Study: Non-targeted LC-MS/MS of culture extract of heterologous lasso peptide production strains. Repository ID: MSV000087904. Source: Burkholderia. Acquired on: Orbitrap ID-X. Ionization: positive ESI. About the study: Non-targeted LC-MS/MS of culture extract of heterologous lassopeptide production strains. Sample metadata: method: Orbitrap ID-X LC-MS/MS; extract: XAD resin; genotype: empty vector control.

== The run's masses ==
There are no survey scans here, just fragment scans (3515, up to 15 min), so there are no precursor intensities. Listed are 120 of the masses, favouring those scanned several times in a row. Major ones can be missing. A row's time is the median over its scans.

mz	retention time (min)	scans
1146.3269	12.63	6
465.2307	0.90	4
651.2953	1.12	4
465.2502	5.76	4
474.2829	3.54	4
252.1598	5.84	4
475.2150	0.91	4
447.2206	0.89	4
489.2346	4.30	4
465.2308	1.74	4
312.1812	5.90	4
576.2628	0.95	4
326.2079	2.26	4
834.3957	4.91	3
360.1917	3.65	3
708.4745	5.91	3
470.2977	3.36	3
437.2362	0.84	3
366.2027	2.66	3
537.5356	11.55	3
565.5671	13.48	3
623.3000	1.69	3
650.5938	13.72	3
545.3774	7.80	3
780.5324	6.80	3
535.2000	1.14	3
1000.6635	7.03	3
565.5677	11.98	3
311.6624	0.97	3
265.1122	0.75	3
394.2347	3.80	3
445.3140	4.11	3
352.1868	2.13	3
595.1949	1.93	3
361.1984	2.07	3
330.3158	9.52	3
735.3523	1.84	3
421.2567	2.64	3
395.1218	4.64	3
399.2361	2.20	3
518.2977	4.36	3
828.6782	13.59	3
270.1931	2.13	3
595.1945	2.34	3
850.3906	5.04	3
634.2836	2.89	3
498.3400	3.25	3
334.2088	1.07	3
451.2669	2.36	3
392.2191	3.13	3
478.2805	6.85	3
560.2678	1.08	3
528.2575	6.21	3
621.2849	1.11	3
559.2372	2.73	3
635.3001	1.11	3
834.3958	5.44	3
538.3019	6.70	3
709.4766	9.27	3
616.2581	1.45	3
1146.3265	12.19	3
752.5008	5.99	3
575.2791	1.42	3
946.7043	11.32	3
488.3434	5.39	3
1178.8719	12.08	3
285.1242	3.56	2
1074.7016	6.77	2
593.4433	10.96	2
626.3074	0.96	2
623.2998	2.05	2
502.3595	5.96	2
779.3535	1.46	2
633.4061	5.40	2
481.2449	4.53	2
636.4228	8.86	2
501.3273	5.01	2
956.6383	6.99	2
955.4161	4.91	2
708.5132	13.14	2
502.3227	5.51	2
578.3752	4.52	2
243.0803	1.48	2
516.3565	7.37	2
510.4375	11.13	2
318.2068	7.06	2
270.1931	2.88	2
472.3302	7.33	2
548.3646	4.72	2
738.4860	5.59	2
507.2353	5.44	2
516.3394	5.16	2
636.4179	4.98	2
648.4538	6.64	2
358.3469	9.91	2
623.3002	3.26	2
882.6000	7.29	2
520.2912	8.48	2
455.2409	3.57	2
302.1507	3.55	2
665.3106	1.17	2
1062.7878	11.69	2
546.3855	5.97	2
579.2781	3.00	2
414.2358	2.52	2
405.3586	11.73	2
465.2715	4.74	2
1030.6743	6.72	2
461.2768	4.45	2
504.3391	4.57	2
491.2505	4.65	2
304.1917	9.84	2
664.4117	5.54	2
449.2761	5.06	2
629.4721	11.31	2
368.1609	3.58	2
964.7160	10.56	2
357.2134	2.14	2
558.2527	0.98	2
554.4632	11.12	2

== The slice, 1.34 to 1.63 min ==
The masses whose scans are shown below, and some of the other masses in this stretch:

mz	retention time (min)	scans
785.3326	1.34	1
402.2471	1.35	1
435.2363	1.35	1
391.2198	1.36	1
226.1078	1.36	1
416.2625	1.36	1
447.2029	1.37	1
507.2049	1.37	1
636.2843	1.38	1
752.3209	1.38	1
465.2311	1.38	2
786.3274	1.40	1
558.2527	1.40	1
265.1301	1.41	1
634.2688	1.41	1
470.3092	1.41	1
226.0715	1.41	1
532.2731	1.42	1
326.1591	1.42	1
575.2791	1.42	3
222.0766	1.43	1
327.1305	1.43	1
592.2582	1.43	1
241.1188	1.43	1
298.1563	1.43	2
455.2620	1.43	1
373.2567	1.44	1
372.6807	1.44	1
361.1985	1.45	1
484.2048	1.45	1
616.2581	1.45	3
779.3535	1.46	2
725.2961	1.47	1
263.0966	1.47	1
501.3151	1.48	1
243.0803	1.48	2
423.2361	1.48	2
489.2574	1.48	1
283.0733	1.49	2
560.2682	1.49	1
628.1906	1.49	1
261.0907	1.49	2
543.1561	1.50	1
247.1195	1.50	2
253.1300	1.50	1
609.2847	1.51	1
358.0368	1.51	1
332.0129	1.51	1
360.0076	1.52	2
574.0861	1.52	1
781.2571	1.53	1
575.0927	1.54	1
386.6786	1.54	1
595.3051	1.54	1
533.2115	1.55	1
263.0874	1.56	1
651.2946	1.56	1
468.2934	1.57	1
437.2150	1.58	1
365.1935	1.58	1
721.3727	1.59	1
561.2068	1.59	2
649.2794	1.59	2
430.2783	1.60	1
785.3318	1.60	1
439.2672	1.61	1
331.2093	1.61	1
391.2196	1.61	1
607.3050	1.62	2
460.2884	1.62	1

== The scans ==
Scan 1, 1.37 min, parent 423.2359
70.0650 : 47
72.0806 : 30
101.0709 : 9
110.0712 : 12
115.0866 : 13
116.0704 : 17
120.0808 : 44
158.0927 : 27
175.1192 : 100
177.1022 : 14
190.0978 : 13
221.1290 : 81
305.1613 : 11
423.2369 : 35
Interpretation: C19H31N6O5+; most likely C19H30N6O5 as [M+H]+. No structure assigned. Confidence 0.83.
Assigned peaks:
  70.0650 C4H8N+
  72.0806 C4H10N+
  101.0709 C4H9N2O+
  110.0712 C5H8N3+
  115.0866 C5H11N2O+
  116.0704 C5H10NO2+
  120.0808 C8H10N+
  158.0927 C6H12N3O2+
  175.1192 C6H15N4O2+
  177.1022 C10H13N2O+
  190.0978 C10H12N3O+
  221.1290 C12H17N2O2+
  305.1613 C15H21N4O3+
  423.2369 precursor
Ranked candidates for C19H30N6O5 [M+H]+:
  Thr-Phe-Arg, CC(O)C(N)C(=O)NC(Cc1ccccc1)C(=O)NC(CCCN=C(N)N)C(=O)O 7%
  Phe-Thr-Arg, CC(O)C(NC(=O)C(N)Cc1ccccc1)C(=O)NC(CCCN=C(N)N)C(=O)O 5%
  N=C(N)NCCCC(NC(=O)C(CCO)NC(=O)C(N)Cc1ccccc1)C(=O)O (in silico) 4%
  not listed 84%

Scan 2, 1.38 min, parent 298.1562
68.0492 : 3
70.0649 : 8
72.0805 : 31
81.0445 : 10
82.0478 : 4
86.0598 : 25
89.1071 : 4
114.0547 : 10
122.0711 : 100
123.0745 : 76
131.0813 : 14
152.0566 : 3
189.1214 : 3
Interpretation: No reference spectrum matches. No confident formula. Small ions: 131.0813 C5H11N2O2+, 122.0711 C6H8N3+, 114.0547 C5H8NO2+, 86.0598 C4H8NO+, 81.0445 C4H5N2+, 72.0805 C4H10N+, 70.0649 C4H8N+.

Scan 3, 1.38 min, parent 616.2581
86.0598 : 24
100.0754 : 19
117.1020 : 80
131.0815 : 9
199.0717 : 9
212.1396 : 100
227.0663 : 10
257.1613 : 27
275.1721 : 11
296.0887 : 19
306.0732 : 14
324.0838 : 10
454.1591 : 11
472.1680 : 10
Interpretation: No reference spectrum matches. No confident formula. Small ions: 131.0815 C5H11N2O2+, 117.1020 C5H13N2O+, 100.0754 C5H10NO+, 86.0598 C4H8NO+.

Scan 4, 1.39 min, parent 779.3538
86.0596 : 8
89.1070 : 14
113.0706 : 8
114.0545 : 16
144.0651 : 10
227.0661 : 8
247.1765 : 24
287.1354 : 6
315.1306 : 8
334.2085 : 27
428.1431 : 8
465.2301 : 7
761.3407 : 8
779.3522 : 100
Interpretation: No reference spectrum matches. No confident formula. Losses from the precursor: H2O to 761.3407. Small ions: 144.0651 C6H10NO3+, 114.0545 C5H8NO2+, 113.0706 C5H9N2O+, 89.1070 C4H13N2+, 86.0596 C4H8NO+.

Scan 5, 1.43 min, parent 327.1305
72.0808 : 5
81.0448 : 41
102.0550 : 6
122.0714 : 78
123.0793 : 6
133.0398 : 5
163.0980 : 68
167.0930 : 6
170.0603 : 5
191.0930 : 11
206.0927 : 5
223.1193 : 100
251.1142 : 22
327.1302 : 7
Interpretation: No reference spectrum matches. Ranked ion formulas (unconfirmed): C13H19N4O6+ 0.61. Top candidate: [M+H]+ of C13H18N4O6. Assuming C13H19N4O6+: assigned ions: 251.1142 C11H15N4O3+, 223.1193 C10H15N4O2+, 206.0927 C10H12N3O2+, 191.0930 C9H11N4O+, 170.0603 C11H8NO+, 167.0930 C7H11N4O+, 163.0980 C8H11N4+, 133.0398 C7H5N2O+, 122.0714 C6H8N3+, 102.0550 C4H8NO2+, 81.0448 C4H5N2+, 72.0808 C4H10N+.

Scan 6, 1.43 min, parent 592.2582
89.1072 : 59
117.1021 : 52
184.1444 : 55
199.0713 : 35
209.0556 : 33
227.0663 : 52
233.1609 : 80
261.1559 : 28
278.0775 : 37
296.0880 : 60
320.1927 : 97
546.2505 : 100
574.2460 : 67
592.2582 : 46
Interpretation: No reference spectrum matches. No confident formula. Losses from the precursor: H2O to 574.2460, CH2O2 to 546.2505. Small ions: 117.1021 C5H13N2O+, 89.1072 C4H13N2+.

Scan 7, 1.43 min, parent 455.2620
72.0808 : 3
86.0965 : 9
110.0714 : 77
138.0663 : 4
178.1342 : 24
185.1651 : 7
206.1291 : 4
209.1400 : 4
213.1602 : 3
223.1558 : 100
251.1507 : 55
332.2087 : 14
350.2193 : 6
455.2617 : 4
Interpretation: C20H35N6O6+; most likely C20H34N6O6 as [M+H]+. No structure assigned. Confidence 0.99. Class: Polypeptides.
Assigned peaks:
  86.0965 C5H12N+
  110.0714 C5H8N3+
  178.1342 C10H16N3+
  185.1651 C10H21N2O+
  209.1400 C10H17N4O+
  223.1558 C11H19N4O+
  251.1507 C12H19N4O2+
  332.2087 C17H26N5O2+
  350.2193 C17H28N5O3+
  455.2617 precursor

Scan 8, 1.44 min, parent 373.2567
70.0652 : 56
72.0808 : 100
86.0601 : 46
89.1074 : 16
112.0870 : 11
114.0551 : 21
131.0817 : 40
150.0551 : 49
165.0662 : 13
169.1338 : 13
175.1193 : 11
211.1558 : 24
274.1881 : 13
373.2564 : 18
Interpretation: C16H33N6O4+; most likely C16H32N6O4 as [M+H]+. No structure assigned. This scan alone may not settle the call. Confidence 0.84.
Assigned peaks:
  70.0652 C4H8N+
  72.0808 C4H10N+
  86.0601 C4H8NO+
  89.1074 C4H13N2+
  112.0870 C5H10N3+
  114.0551 C5H8NO2+
  131.0817 C5H11N2O2+
  150.0551 C8H8NO2+
  165.0662 C8H9N2O2+
  169.1338 C9H17N2O+
  175.1193 C6H15N4O2+
  211.1558 C10H19N4O+
  274.1881 C11H24N5O3+ loss of C5H9NO
  373.2564 precursor
Ranked candidates for C16H32N6O4 [M+H]+:
  Val-Val-Arg, CC(C)C(N)C(=O)NC(C(=O)NC(CCCN=C(N)N)C(=O)O)C(C)C 46%
  not listed 54%

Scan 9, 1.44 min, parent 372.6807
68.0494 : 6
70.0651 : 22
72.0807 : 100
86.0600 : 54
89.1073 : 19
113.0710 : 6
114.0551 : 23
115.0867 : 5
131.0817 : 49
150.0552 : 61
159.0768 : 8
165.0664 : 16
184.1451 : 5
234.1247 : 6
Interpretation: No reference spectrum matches. No confident formula. Small ions: 159.0768 C6H11N2O3+, 131.0817 C5H11N2O2+, 115.0867 C5H11N2O+, 114.0551 C5H8NO2+, 113.0710 C5H9N2O+, 89.1073 C4H13N2+, 86.0600 C4H8NO+, 72.0807 C4H10N+, 70.0651 C4H8N+, 68.0494 C4H6N+. Possible markers: 70.0651 (proline immonium).

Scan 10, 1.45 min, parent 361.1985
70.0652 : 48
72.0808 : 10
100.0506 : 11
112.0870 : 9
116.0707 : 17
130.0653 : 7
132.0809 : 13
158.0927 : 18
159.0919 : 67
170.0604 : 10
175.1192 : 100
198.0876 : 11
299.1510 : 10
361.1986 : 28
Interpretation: [M+H]+ of C17H24N6O3; a weak lead is tryptophylarginine, NC(N)=NCCCC(NC(=O)C(N)Cc1c[nH]c2ccccc12)C(=O)O or something close to it. Confidence 0.55. Class: Carboxylic acids and derivatives.
Assigned peaks:
  70.0652 C4H8N+
  72.0808 C4H10N+
  100.0506 C3H6N3O+
  112.0870 C5H10N3+
  116.0707 C5H10NO2+
  130.0653 C9H8N+
  132.0809 C9H10N+
  158.0927 C6H12N3O2+
  159.0919 C10H11N2+
  170.0604 C11H8NO+
  175.1192 C6H15N4O2+
  198.0876 C8H12N3O3+
  299.1510 C16H19N4O2+ loss of CH6N2O
  361.1986 precursor

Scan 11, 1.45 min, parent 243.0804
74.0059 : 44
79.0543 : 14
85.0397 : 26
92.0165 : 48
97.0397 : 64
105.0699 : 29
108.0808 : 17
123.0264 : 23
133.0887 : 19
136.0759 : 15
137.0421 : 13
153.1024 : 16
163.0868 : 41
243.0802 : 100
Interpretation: Tentative composition C10H15N2O3S+. Confidence 0.75.
Assigned peaks:
  74.0059 C2H4NS+
  79.0543 C6H7+
  85.0397 C3H5N2O+
  92.0165 C2H6NOS+
  97.0397 C4H5N2O+
  105.0699 C8H9+
  108.0808 C7H10N+
  123.0264 C7H7S+
  136.0759 C8H10NO+
  137.0421 C8H9S+
  153.1024 C8H13N2O+ loss of C2H2O2S
  163.0868 C9H11N2O+ loss of CH4O2S
  243.0802 precursor

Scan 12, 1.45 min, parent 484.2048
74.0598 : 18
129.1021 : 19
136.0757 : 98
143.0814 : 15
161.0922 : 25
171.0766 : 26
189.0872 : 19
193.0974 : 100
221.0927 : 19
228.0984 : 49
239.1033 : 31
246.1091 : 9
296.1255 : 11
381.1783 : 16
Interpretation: Tentative composition C20H30N5O9+. This ion alone may not settle the call. Confidence 0.58.
Assigned peaks:
  74.0598 C3H8NO+
  129.1021 C6H13N2O+
  136.0757 C8H10NO+
  143.0814 C6H11N2O2+
  161.0922 C6H13N2O3+
  171.0766 C7H11N2O3+
  189.0872 C7H13N2O4+
  193.0974 C10H13N2O2+
  221.0927 C11H13N2O3+
  228.0984 C9H14N3O4+
  239.1033 C11H15N2O4+
  246.1091 C9H16N3O5+
  296.1255 C15H20O6+•

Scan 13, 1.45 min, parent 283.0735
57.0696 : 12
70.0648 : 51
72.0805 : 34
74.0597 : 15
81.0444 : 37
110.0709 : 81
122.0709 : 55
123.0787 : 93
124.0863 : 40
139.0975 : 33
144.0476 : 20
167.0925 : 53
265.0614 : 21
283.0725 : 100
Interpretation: C10H16N2NaO4S+; most likely C10H16N2O4S as [M+Na]+. No structure assigned. Confidence 0.89. Class: Biotin and derivatives. This ion alone may not settle the call.
Assigned peaks:
  57.0696 C4H9+
  70.0648 C4H8N+
  72.0805 C4H10N+
  74.0597 C3H8NO+
  81.0444 C4H5N2+
  123.0787 C6H12NaO+
  144.0476 C6H10NOS+
  265.0614 C10H14N2NaO3S+ loss of H2O
  283.0725 precursor

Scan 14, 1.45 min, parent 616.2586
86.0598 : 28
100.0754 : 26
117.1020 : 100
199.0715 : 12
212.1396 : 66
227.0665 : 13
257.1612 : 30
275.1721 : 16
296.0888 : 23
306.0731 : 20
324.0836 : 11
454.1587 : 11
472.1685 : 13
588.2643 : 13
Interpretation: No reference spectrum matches. No confident formula. Losses from the precursor: CO to 588.2643. Small ions: 117.1020 C5H13N2O+, 100.0754 C5H10NO+, 86.0598 C4H8NO+.

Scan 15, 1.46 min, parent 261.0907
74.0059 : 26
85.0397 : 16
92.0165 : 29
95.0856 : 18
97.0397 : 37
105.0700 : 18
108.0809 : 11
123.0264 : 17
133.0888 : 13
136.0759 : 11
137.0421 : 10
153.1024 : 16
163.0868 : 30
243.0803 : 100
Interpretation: Appears at about the same time as scan 13, and together they fit one molecule, C10H16N2O4S, as [M+Na]+ there and [M+H]+ here. [M+H]+ of C10H16N2O4S; a weak lead is Biotin sulfoxide, O=C(O)CCCCC1C2NC(=O)NC2C[S+]1[O-] or something close to it. Confidence 0.50. Class: Biotin and derivatives.
Assigned peaks:
  74.0059 C2H4NS+
  85.0397 C3H5N2O+
  92.0165 C2H6NOS+
  95.0856 C7H11+
  97.0397 C4H5N2O+
  105.0700 C8H9+
  108.0809 C7H10N+
  123.0264 C7H7S+
  136.0759 C8H10NO+
  137.0421 C8H9S+
  153.1024 C8H13N2O+
  163.0868 C9H11N2O+
  243.0803 C10H15N2O3S+ loss of H2O
Ranked candidates for C10H16N2O4S [M+H]+:
  Biotin sulfoxide, O=C(O)CCCCC1C2NC(=O)NC2C[S+]1[O-] 35%
  not listed 65%

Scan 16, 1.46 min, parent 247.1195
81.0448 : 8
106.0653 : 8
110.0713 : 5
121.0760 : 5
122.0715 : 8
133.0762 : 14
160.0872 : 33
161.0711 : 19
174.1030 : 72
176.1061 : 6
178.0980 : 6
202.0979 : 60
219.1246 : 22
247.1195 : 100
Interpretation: C12H15N4O2+; most likely C12H14N4O2 as [M+H]+. No structure assigned. Confidence 0.92.
Assigned peaks:
  81.0448 C4H5N2+
  106.0653 C7H8N+
  110.0713 C5H8N3+
  121.0760 C7H9N2+
  122.0715 C6H8N3+
  160.0872 C9H10N3+ loss of C3H5NO2
  161.0711 C9H9N2O+ loss of C3H6N2O
  174.1030 C10H12N3+ loss of C2H3NO2
  178.0980 C9H12N3O+ loss of C3H3NO
  202.0979 C11H12N3O+ loss of CH3NO
  219.1246 C11H15N4O+ loss of CO
  247.1195 precursor

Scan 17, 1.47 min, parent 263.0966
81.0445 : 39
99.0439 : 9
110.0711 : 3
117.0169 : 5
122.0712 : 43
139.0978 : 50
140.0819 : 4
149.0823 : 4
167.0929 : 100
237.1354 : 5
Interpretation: [M+H]+ of C12H14N4OS: Thiochrome, CC1=C(CCO)SC2=Nc3nc(C)ncc3CN21. This scan alone may not settle the call. Confidence 0.91.
Assigned peaks:
  81.0445 C4H5N2+
  122.0712 C6H8N3+
  139.0978 C6H11N4+
  149.0823 C7H9N4+
  167.0929 C7H11N4O+ loss of C5H4S
Ranked candidates for C12H14N4OS [M+H]+:
  Thiochrome, CC1=C(CCO)SC2=Nc3nc(C)ncc3CN21 91%
  not listed 9%

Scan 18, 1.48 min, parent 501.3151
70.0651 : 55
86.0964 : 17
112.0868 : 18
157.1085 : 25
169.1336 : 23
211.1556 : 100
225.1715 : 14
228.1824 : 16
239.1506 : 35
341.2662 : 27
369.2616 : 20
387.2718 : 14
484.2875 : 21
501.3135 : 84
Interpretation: C21H41N8O6+; most likely C21H40N8O6 as [M+H]+. No structure assigned. Confidence 0.99.
Assigned peaks:
  70.0651 C4H8N+
  86.0964 C5H12N+
  112.0868 C5H10N3+
  157.1085 C6H13N4O+
  169.1336 C9H17N2O+
  211.1556 C10H19N4O+
  225.1715 C11H21N4O+
  228.1824 C10H22N5O+
  239.1506 C11H19N4O2+
  341.2662 C16H33N6O2+
  369.2616 C17H33N6O3+
  387.2718 C17H35N6O4+
  484.2875 C21H38N7O6+ loss of NH3
  501.3135 precursor
Ranked candidates for C21H40N8O6 [M+H]+:
  CCC(C)C(NC(=O)C(NC(=O)C(N)CCCNC(=N)N)C(C)C)C(=O)NC(CC(N)=O)C(=O)O (in silico) 7%
  CC(C)CC(NC(=O)C(NC(=O)C(N)CCCNC(=N)N)C(C)C)C(=O)NC(CC(N)=O)C(=O)O (in silico) 6%
  not listed 87%

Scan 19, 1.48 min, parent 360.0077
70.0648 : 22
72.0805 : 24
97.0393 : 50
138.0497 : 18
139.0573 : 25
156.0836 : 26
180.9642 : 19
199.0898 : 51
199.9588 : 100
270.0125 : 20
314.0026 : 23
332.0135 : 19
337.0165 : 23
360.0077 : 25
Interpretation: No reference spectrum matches. No confident formula. Losses from the precursor: CH2O2 to 314.0026. Small ions: 97.0393 C4H5N2O+, 72.0805 C4H10N+, 70.0648 C4H8N+. Possible markers: 70.0648 (proline immonium).

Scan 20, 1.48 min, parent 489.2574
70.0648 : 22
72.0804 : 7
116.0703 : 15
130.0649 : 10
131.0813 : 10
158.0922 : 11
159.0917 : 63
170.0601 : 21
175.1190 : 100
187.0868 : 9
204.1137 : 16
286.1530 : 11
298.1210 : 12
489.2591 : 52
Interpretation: C22H33N8O5+; most likely C22H32N8O5 as [M+H]+. No structure assigned. Confidence 0.79. Class: Polypeptides.
Assigned peaks:
  70.0648 C4H8N+
  72.0804 C4H10N+
  116.0703 C5H10NO2+
  130.0649 C9H8N+
  131.0813 C5H11N2O2+
  158.0922 C6H12N3O2+
  159.0917 C10H11N2+
  170.0601 C11H8NO+
  175.1190 C6H15N4O2+
  187.0868 C11H11N2O+
  204.1137 C11H14N3O+
  489.2591 precursor
Ranked candidates for C22H32N8O5 [M+H]+:
  WQR, NC(=O)CCC(NC(=O)C(N)Cc1c[nH]c2ccccc12)C(=O)NC(CCCN=C(N)N)C(=O)O 20%
  NC(=O)CCC(N)C(=O)NC(Cc1c[nH]c2ccccc12)C(=O)NC(CCCN=C(N)N)C(=O)O 4%
  not listed 76%

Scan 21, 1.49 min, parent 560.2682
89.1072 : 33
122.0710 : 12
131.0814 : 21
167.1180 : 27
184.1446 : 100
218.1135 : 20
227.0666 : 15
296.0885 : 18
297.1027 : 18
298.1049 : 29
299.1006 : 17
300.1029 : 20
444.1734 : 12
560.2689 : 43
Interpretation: Tentative composition C22H38N7O10+. Confidence 0.79.
Assigned peaks:
  89.1072 C4H13N2+
  122.0710 C6H8N3+
  131.0814 C5H11N2O2+
  167.1180 C9H15N2O+
  184.1446 C9H18N3O+
  218.1135 C8H16N3O4+
  227.0666 C9H11N2O5+
  298.1049 C13H12N7O2+
  444.1734 C17H26N5O9+
  560.2689 precursor

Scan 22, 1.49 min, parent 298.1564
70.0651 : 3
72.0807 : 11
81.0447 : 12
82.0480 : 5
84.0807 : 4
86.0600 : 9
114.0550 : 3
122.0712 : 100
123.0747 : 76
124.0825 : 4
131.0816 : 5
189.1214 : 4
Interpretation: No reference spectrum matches. No confident formula. Small ions: 122.0712 C6H8N3+, 86.0600 C4H8NO+, 81.0447 C4H5N2+, 72.0807 C4H10N+.

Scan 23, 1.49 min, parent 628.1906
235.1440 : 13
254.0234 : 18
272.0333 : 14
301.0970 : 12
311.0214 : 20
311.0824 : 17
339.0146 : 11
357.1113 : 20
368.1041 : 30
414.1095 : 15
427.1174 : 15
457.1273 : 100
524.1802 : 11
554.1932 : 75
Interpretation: C23H35N5NaO12S+; most likely C23H35N5O12S as [M+Na]+. No structure assigned. This ion alone may not settle the call. Confidence 0.84.
Assigned peaks:
  235.1440 C13H19N2O2+
  457.1273 C19H25N2O9S+
  554.1932 C23H32N5O9S+

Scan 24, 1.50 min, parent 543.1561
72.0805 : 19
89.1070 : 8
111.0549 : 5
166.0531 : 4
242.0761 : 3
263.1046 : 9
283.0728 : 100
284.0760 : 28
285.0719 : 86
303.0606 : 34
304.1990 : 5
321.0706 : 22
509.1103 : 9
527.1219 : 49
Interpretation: Appears at about the same time as scan 15, and the two masses fit one molecule, C10H16N2O4S, as [M+H]+ there and [2M+Na]+ here. So this ion is probably C20H32N4NaO8S2+.
Assigned peaks:
  72.0805 C4H10N+
  89.1070 C4H13N2+
  111.0549 C5H7N2O+
  304.1990 C15H27N3NaO2+

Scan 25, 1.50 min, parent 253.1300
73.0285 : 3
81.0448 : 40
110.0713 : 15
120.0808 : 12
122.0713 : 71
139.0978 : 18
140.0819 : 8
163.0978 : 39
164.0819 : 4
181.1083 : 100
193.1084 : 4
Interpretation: C11H17N4O3+; most likely C11H16N4O3 as [M+H]+. No structure assigned. Confidence 0.75.
Assigned peaks:
  81.0448 C4H5N2+
  110.0713 C5H8N3+
  120.0808 C8H10N+
  122.0713 C6H8N3+
  139.0978 C6H11N4+
  140.0819 C6H10N3O+
  163.0978 C8H11N4+ loss of C3H6O3
  164.0819 C8H10N3O+ loss of C3H7NO2
  181.1083 C8H13N4O+ loss of C3H4O2
  193.1084 C9H13N4O+ loss of C2H4O2

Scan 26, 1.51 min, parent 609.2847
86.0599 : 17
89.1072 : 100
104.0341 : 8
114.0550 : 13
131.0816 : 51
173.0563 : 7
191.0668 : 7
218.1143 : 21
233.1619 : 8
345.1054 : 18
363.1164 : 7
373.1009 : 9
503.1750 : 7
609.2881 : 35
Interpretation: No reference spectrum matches. No confident formula. Small ions: 173.0563 C6H9N2O4+, 131.0816 C5H11N2O2+, 114.0550 C5H8NO2+, 104.0341 C3H6NO3+, 89.1072 C4H13N2+, 86.0599 C4H8NO+.

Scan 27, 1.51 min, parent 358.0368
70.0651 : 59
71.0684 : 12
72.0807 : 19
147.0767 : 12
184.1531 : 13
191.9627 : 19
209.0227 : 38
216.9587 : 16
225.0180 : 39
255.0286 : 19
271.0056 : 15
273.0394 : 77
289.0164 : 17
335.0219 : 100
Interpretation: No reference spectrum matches. No confident formula. Small ions: 147.0767 C5H11N2O3+, 72.0807 C4H10N+, 70.0651 C4H8N+. Possible markers: 70.0651 (proline immonium).

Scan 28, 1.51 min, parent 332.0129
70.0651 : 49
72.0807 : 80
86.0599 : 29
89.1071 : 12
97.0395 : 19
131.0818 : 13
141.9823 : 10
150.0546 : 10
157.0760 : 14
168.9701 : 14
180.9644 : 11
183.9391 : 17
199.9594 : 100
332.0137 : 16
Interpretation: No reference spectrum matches. No confident formula. Small ions: 131.0818 C5H11N2O2+, 97.0395 C4H5N2O+, 89.1071 C4H13N2+, 86.0599 C4H8NO+, 72.0807 C4H10N+, 70.0651 C4H8N+. Possible markers: 70.0651 (proline immonium).

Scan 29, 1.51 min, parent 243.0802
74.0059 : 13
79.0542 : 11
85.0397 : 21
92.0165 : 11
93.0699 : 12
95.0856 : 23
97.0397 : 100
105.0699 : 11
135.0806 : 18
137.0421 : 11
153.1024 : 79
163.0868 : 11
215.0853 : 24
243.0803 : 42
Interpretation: Comes out with scan 15, and together they fit one molecule, C10H16N2O4S, as [M+H]+ there and [M+H-H2O]+ here. From this scan alone: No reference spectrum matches. Ranked ion formulas (unconfirmed): C10H15N2O3S+ 0.86. Top candidate: [M+H]+ of C10H14N2O3S. Assuming C10H15N2O3S+: fragment formulas: 215.0853 C9H15N2O2S+, 163.0868 C9H11N2O+, 153.1024 C8H13N2O+, 137.0421 C8H9S+, 135.0806 C9H11O+, 105.0699 C8H9+, 97.0397 C4H5N2O+, 95.0856 C7H11+, 93.0699 C7H9+, 92.0165 C2H6NOS+, 85.0397 C3H5N2O+, 79.0542 C6H7+, 74.0059 C2H4NS+. Losses from the precursor: CO to 215.0853.

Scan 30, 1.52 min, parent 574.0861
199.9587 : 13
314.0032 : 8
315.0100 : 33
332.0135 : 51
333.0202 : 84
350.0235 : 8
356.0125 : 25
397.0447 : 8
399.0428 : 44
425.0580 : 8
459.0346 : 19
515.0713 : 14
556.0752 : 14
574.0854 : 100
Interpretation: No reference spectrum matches. Ranked ion formulas (unconfirmed): C24H21N3O12P+ 0.13. Losses from the precursor: H2O to 556.0752.

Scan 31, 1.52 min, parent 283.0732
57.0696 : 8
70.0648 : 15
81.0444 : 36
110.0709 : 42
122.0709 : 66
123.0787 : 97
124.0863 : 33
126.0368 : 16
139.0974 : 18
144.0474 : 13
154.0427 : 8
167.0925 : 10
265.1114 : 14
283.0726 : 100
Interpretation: Elutes with scan 15, and the two masses fit one molecule, C10H16N2O4S, as [M+H]+ there and [M+Na]+ here. So this ion is probably C10H16N2NaO4S+.
Assigned peaks:
  57.0696 C4H9+
  70.0648 C4H8N+
  81.0444 C4H5N2+
  123.0787 C6H12NaO+
  126.0368 C6H8NS+
  144.0474 C6H10NOS+
  283.0726 precursor

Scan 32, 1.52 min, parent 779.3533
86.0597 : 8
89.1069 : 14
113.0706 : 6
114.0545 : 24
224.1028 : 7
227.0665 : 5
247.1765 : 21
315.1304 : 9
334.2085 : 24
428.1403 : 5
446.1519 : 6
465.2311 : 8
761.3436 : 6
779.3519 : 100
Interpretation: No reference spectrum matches. No confident formula. Losses from the precursor: H2O to 761.3436. Small ions: 114.0545 C5H8NO2+, 113.0706 C5H9N2O+, 89.1069 C4H13N2+, 86.0597 C4H8NO+.

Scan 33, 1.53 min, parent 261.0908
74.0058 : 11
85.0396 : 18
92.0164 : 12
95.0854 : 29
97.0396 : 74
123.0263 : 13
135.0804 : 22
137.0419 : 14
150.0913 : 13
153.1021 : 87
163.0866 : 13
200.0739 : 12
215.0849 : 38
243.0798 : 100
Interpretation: Appears at about the same time as scan 13, and the two masses fit one molecule, C10H16N2O4S, as [M+Na]+ there and [M+H]+ here. [M+H]+ of C10H16N2O4S; a weak lead is Biotin sulfoxide, O=C(O)CCCCC1C2NC(=O)NC2C[S+]1[O-] or something close to it. Confidence 0.51. Class: Biotin and derivatives.
Assigned peaks:
  74.0058 C2H4NS+
  85.0396 C3H5N2O+
  92.0164 C2H6NOS+
  95.0854 C7H11+
  97.0396 C4H5N2O+
  123.0263 C7H7S+
  135.0804 C9H11O+
  137.0419 C8H9S+
  150.0913 C9H12NO+
  153.1021 C8H13N2O+
  163.0866 C9H11N2O+
  200.0739 C9H14NO2S+ loss of CH3NO2
  215.0849 C9H15N2O2S+ loss of CH2O2
  243.0798 C10H15N2O3S+ loss of H2O
Ranked candidates for C10H16N2O4S [M+H]+:
  Biotin sulfoxide, O=C(O)CCCCC1C2NC(=O)NC2C[S+]1[O-] 42%
  O=C(O)CCCCC1SC(O)C2NC(=O)NC12 4%
  O=C(O)CCCCC1SCC2NC(=O)NC21O 4%
  not listed 50%

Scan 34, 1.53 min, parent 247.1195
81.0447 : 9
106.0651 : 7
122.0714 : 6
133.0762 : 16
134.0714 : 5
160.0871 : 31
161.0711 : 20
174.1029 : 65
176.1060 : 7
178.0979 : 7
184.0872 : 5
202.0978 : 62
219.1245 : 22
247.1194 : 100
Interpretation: C12H15N4O2+; most likely C12H14N4O2 as [M+H]+. No structure assigned. Confidence 0.92.
Assigned peaks:
  81.0447 C4H5N2+
  106.0651 C7H8N+
  122.0714 C6H8N3+
  134.0714 C7H8N3+
  160.0871 C9H10N3+ loss of C3H5NO2
  161.0711 C9H9N2O+ loss of C3H6N2O
  174.1029 C10H12N3+ loss of C2H3NO2
  178.0979 C9H12N3O+ loss of C3H3NO
  184.0872 C11H10N3+ loss of CH5NO2
  202.0978 C11H12N3O+ loss of CH3NO
  219.1245 C11H15N4O+ loss of CO
  247.1194 precursor

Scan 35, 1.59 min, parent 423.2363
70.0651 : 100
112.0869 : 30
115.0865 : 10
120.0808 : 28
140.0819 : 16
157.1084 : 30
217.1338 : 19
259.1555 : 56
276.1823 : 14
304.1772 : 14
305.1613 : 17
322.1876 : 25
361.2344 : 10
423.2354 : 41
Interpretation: [M+H]+ of C19H30N6O5; a weak lead is Arg-Phe-Thr, CC(O)C(NC(=O)C(Cc1ccccc1)NC(=O)C(N)CCCN=C(N)N)C(=O)O or something close to it. Confidence 0.52. Class: Polypeptides.
Assigned peaks:
  70.0651 C4H8N+
  112.0869 C5H10N3+
  115.0865 C5H11N2O+
  120.0808 C8H10N+
  140.0819 C6H10N3O+
  157.1084 C6H13N4O+
  217.1338 C13H17N2O+
  259.1555 C14H19N4O+
  276.1823 C14H22N5O+
  304.1772 C15H22N5O2+
  305.1613 C15H21N4O3+
  322.1876 C15H24N5O3+
  361.2344 C18H29N6O2+ loss of CH2O3
  423.2354 precursor
Ranked candidates for C19H30N6O5 [M+H]+:
  Arg-Phe-Thr, CC(O)C(NC(=O)C(Cc1ccccc1)NC(=O)C(N)CCCN=C(N)N)C(=O)O 41%
  not listed 59%

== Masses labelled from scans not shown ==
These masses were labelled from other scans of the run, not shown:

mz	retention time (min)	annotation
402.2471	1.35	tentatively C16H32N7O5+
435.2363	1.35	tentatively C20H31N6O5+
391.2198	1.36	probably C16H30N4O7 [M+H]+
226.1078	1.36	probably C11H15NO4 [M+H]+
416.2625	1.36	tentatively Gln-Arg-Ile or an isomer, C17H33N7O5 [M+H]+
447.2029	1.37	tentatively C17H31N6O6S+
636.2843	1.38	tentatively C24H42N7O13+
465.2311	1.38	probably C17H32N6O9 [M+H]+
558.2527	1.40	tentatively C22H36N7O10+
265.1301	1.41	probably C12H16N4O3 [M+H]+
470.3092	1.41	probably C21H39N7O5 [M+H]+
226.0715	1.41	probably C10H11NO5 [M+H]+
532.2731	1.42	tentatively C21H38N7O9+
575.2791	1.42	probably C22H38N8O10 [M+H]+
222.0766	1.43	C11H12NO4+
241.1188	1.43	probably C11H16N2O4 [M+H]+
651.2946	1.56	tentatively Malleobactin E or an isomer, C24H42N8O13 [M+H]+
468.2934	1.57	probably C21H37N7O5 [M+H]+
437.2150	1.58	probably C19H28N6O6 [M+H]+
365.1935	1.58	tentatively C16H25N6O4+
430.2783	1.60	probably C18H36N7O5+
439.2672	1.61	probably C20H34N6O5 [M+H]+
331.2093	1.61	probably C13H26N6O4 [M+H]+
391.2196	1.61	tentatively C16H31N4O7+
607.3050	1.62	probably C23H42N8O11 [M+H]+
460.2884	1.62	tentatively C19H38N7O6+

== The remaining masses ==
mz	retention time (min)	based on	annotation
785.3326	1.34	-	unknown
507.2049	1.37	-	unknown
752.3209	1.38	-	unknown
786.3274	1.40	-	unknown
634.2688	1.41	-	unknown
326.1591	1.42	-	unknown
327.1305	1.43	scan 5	unknown
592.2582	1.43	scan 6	unknown
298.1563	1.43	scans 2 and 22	unknown
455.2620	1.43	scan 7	probably C20H34N6O6 [M+H]+
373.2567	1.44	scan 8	probably C16H32N6O4 [M+H]+
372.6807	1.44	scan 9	unknown
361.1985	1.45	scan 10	tentatively tryptophylarginine or an isomer, C17H24N6O3 [M+H]+
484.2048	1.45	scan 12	tentatively C20H30N5O9+
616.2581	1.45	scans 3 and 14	unknown
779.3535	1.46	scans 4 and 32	unknown
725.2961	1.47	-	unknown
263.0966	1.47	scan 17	likely Thiochrome, C12H14N4OS [M+H]+
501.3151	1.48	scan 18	probably C21H40N8O6 [M+H]+
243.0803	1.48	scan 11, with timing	probably [M+H-H2O]+ of the molecule that gives 261.0907 (tentatively Biotin sulfoxide or an isomer)
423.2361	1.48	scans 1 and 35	tentatively Arg-Phe-Thr or an isomer, C19H30N6O5 [M+H]+
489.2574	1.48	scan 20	probably C22H32N8O5 [M+H]+
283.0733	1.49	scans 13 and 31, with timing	probably [M+Na]+ of the molecule that gives 261.0907 (tentatively Biotin sulfoxide or an isomer)
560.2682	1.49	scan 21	tentatively C22H38N7O10+
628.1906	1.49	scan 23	probably C23H35N5O12S [M+Na]+
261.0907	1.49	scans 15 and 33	tentatively Biotin sulfoxide or an isomer, C10H16N2O4S [M+H]+
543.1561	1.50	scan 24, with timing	probably [2M+Na]+ of the molecule that gives 261.0907 (tentatively Biotin sulfoxide or an isomer)
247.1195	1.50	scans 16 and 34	probably C12H14N4O2 [M+H]+
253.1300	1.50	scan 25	probably C11H16N4O3 [M+H]+
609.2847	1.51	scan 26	unknown
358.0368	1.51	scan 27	unknown
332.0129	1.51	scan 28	unknown
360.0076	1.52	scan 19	unknown
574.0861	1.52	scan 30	unknown
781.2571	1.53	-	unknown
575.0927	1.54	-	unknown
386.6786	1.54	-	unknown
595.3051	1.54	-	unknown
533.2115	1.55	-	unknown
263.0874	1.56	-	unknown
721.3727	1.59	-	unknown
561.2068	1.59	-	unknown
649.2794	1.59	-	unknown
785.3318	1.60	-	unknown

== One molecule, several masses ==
- At 1.49 min, 4 masses probably come from one molecule, tentatively Biotin sulfoxide or an isomer (C10H16N2O4S): 261.0907 [M+H]+, 283.0733 [M+Na]+, 243.0803 [M+H-H2O]+ and 543.1561 [2M+Na]+.